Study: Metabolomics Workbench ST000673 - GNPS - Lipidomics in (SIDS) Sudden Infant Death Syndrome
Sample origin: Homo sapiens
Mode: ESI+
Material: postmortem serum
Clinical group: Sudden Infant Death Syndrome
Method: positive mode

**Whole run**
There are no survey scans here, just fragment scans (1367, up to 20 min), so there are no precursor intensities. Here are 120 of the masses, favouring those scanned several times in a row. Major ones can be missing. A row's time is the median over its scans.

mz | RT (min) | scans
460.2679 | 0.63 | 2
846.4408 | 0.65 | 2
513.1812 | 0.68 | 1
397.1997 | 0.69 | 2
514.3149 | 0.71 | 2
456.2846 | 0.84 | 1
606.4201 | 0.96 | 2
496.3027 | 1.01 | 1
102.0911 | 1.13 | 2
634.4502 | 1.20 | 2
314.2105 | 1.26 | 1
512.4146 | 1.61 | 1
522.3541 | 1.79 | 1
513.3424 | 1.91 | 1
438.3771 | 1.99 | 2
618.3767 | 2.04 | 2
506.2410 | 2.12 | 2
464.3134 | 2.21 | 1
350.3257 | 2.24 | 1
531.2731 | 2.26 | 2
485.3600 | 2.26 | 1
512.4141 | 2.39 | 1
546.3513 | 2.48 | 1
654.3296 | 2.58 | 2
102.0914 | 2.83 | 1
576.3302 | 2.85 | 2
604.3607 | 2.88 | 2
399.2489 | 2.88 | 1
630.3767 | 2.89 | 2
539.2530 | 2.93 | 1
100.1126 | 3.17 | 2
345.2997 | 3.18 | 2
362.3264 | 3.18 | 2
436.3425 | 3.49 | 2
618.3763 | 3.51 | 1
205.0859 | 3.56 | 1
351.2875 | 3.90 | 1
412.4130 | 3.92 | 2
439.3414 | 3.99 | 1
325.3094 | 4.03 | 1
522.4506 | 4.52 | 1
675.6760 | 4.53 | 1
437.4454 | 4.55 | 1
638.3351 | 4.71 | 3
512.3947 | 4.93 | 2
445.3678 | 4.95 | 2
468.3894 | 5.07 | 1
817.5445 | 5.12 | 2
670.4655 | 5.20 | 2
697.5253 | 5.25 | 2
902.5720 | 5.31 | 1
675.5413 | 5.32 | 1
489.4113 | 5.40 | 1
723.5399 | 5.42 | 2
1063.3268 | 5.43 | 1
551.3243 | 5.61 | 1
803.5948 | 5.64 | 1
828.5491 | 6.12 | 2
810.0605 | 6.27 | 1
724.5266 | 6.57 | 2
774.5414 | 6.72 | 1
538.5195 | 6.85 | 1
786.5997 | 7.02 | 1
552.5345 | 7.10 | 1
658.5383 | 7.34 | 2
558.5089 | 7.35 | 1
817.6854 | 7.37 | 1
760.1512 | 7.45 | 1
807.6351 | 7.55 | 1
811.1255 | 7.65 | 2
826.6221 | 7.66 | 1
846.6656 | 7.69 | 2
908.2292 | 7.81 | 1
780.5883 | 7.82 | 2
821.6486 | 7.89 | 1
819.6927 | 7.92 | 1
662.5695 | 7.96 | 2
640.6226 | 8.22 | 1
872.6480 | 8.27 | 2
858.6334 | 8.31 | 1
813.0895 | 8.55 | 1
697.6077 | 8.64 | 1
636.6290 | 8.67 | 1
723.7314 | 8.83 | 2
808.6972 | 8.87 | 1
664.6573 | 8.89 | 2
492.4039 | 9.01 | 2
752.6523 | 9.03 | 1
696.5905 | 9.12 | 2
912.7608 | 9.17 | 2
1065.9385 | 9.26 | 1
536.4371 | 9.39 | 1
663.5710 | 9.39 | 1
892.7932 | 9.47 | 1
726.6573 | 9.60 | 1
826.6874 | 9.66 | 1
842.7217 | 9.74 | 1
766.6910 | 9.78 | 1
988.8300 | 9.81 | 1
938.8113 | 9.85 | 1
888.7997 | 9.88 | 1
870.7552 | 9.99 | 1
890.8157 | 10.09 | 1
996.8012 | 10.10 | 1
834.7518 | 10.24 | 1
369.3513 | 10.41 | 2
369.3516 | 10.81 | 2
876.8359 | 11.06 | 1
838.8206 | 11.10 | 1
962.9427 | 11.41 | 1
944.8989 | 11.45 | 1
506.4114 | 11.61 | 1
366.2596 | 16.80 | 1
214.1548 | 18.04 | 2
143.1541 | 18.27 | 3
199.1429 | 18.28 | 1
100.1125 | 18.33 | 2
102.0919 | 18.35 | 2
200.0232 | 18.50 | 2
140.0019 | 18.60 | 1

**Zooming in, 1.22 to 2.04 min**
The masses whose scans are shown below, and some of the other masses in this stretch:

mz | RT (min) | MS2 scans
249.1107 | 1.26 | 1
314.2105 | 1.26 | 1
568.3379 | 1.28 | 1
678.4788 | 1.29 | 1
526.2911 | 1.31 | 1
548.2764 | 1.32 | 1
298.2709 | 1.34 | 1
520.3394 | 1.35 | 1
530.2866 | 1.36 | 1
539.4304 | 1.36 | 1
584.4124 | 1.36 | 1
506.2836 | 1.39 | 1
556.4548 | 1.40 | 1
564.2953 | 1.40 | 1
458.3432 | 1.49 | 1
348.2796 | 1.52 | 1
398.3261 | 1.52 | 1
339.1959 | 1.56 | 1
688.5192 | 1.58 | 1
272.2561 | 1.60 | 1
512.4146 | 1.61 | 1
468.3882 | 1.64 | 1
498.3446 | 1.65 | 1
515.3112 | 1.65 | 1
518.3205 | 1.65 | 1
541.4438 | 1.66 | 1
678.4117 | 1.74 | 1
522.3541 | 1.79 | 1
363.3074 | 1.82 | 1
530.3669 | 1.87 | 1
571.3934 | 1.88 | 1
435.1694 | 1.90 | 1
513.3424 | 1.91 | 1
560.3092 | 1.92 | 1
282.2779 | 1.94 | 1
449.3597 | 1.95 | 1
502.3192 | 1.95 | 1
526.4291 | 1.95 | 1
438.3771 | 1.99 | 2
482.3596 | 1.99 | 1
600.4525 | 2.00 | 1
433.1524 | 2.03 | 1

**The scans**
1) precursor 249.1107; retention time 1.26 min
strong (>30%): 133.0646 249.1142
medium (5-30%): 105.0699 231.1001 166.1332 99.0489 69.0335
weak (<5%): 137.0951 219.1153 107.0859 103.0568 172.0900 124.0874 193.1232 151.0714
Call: The ion is C14H17O4+.
Annotated peaks: 249.1142 C14H17O4+ precursor; 137.0951 C9H13O+; 133.0646 C9H9O+; 107.0859 C8H11+; 105.0699 C8H9+; 69.0335 C4H5O+

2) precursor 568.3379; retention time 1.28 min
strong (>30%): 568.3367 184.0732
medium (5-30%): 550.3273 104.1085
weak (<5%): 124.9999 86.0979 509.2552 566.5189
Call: Level 3: LPC 22:6 | C30H50NO7P | [M+H]+. Double-bond position and branching are not determined.
Annotated peaks: 568.3367 C30H51NO7P+ precursor; 550.3273 C30H49NO6P+; 184.0732 C5H15NO4P+; 124.9999 C2H6O4P+

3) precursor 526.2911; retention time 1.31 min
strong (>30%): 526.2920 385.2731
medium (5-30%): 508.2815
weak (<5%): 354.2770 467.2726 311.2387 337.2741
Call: Level 3: LPE 22:6 | C27H44NO7P | [M+H]+.
Annotated peaks: 526.2920 C27H45NO7P+ precursor; 508.2815 C27H43NO6P+; 385.2731 C25H37O3+

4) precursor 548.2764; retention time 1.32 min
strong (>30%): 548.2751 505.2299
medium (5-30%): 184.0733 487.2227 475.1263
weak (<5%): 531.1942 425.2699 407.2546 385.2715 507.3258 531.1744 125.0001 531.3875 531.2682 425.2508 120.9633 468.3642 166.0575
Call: Appears at about the same time as scan 3, and the two masses fit one molecule, C27H44NO7P, as [M+H]+ there and [M+Na]+ here. So this ion is probably C27H44NNaO7P+.
Annotated peaks: 548.2751 C27H44NNaO7P+ precursor; 505.2299 C25H39NaO7P+; 487.2227 C25H37NaO6P+; 425.2699 C23H40NO4P+•; 407.2546 C25H36NaO3+

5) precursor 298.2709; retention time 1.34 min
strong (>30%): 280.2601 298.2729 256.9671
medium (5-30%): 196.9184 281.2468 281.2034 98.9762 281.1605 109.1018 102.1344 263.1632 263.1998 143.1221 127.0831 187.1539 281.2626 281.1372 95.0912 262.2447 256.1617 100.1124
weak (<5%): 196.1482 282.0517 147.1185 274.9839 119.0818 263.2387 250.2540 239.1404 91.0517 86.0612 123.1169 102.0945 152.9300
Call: Precursor loses H2O to 280.2601.

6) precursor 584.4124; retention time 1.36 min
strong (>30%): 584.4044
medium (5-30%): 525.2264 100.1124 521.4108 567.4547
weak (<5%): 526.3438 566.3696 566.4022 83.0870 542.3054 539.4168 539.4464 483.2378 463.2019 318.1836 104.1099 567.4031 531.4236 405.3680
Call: Precursor loses H2O to 566.4022. Small ions: 100.1124 C6H14N+.

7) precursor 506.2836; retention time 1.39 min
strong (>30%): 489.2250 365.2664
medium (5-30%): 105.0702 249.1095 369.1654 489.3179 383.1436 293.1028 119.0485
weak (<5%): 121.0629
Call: Ion formula probably C24H45NO8P+.

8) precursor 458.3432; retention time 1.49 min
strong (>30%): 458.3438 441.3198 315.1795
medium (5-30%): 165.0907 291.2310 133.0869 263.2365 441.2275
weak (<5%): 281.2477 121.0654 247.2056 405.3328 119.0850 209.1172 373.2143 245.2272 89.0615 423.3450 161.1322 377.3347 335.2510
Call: Small ions: 133.0869 C6H13O3+, 121.0654 C8H9O+, 119.0850 C9H11+.

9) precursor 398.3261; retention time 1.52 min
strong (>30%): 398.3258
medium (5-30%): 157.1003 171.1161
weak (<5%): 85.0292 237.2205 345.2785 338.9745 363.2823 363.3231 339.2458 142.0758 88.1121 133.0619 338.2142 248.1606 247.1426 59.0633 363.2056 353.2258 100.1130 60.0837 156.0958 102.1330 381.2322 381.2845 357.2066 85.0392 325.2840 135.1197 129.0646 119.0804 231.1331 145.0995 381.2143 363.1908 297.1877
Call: Ion formula probably C23H44NO4+.

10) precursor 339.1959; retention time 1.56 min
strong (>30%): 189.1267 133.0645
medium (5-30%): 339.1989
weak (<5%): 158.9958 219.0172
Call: The ion is C22H27O3+.
Annotated peaks: 339.1989 C22H27O3+ precursor; 189.1267 C13H17O+; 133.0645 C9H9O+

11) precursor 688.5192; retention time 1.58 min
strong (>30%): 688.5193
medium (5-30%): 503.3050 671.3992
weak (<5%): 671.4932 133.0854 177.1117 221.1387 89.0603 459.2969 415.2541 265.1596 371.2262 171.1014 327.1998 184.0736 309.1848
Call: Ion C34H74NO12+, likely [M+NH4]+ of C34H70O12; structure open. Likely class: Organooxygen compounds.
Annotated peaks: 688.5193 C34H74NO12+ precursor; 671.4932 C34H71O12+; 503.3050 C22H47O12+; 415.2541 C18H39O10+; 371.2262 C16H35O9+; 327.1998 C14H31O8+; 265.1596 C19H21O+; 221.1387 C10H21O5+; 177.1117 C8H17O4+; 171.1014 C9H15O3+; 133.0854 C6H13O3+; 89.0603 C4H9O2+
Chance of each structure for C34H70O12 [M+NH4]+: CCCCCCCCCCCCOCCOCCOCCOCCOCCOCCOCCOCCOCCOCCOCCO (46%); none of these (54%)

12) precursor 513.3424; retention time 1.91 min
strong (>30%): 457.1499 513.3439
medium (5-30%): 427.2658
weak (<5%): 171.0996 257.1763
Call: Ion formula probably C28H49O8+. Another ion of the same compound would help confirm this.

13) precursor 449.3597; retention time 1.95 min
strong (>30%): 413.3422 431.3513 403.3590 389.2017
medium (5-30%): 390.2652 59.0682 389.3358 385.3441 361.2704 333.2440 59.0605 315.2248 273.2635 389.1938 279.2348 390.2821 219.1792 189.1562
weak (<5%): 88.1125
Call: Ion formula probably C28H49O4+. Another ion of the same compound would help confirm this.
Annotated peaks: 431.3513 C28H47O3+; 413.3422 C28H45O2+; 403.3590 C27H47O2+; 385.3441 C27H45O+; 333.2440 C21H33O3+

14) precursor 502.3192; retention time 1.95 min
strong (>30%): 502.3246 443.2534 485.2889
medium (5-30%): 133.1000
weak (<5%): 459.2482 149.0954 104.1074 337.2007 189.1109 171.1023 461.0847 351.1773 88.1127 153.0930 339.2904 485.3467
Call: Small ions: 171.1023 C9H15O3+, 104.1074 C5H14NO+.

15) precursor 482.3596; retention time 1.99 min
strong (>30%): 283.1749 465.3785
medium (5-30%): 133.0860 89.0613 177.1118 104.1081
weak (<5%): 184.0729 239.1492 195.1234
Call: Ion formula probably C24H53NO6P+.

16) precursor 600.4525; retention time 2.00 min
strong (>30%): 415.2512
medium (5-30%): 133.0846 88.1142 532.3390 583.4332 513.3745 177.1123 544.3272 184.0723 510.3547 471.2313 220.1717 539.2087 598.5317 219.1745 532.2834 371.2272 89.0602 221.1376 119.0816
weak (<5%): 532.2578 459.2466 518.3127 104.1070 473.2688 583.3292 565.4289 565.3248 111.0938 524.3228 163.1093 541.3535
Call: Small ions: 119.0816 C4H11N2O2+, 89.0602 C4H9O2+.

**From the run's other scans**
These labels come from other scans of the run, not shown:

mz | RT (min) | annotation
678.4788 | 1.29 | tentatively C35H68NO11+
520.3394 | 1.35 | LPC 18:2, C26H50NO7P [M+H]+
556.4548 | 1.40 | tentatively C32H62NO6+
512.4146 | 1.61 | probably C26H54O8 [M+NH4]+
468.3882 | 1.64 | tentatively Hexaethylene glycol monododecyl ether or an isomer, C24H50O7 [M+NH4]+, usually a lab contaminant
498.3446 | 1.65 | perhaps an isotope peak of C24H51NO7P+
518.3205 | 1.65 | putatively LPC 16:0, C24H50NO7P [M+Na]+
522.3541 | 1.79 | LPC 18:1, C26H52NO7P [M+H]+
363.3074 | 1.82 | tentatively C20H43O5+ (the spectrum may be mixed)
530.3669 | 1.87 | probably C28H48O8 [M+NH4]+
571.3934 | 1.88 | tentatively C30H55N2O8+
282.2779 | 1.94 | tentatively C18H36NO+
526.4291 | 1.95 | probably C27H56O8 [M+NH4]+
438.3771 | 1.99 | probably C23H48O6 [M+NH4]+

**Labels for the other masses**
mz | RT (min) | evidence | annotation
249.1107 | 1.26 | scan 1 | C14H17O4+
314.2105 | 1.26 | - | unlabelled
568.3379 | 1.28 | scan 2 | LPC 22:6, C30H50NO7P [M+H]+
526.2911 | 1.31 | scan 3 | LPE 22:6, C27H44NO7P [M+H]+
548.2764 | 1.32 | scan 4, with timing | probably [M+Na]+ of the molecule that gives 526.2911 (LPE 22:6)
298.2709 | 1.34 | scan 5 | unlabelled
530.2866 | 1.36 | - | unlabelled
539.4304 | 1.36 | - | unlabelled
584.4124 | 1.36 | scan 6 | unlabelled
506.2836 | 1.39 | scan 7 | tentatively C24H45NO8P+
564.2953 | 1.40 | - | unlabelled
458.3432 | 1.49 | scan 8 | unlabelled
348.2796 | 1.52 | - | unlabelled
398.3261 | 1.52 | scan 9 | tentatively C23H44NO4+
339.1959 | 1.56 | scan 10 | C22H27O3+
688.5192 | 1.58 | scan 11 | probably C34H70O12 [M+NH4]+
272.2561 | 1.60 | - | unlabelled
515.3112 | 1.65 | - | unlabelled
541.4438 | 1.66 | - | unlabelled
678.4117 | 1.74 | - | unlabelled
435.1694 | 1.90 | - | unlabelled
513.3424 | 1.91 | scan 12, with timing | probably [M+H]+ of the molecule that gives 530.3669 (C28H48O8)
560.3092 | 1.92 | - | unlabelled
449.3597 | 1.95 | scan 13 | tentatively C28H49O4+
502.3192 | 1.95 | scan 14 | unlabelled
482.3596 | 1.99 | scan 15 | tentatively C24H53NO6P+
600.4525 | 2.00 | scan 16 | unlabelled
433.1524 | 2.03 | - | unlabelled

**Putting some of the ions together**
- At 1.31 min, 2 masses probably come from one molecule, LPE 22:6 (C27H44NO7P): 526.2911 [M+H]+ and 548.2764 [M+Na]+.
- At 1.87 min, 2 masses probably come from one molecule, C28H48O8: 530.3669 [M+NH4]+ and 513.3424 [M+H]+.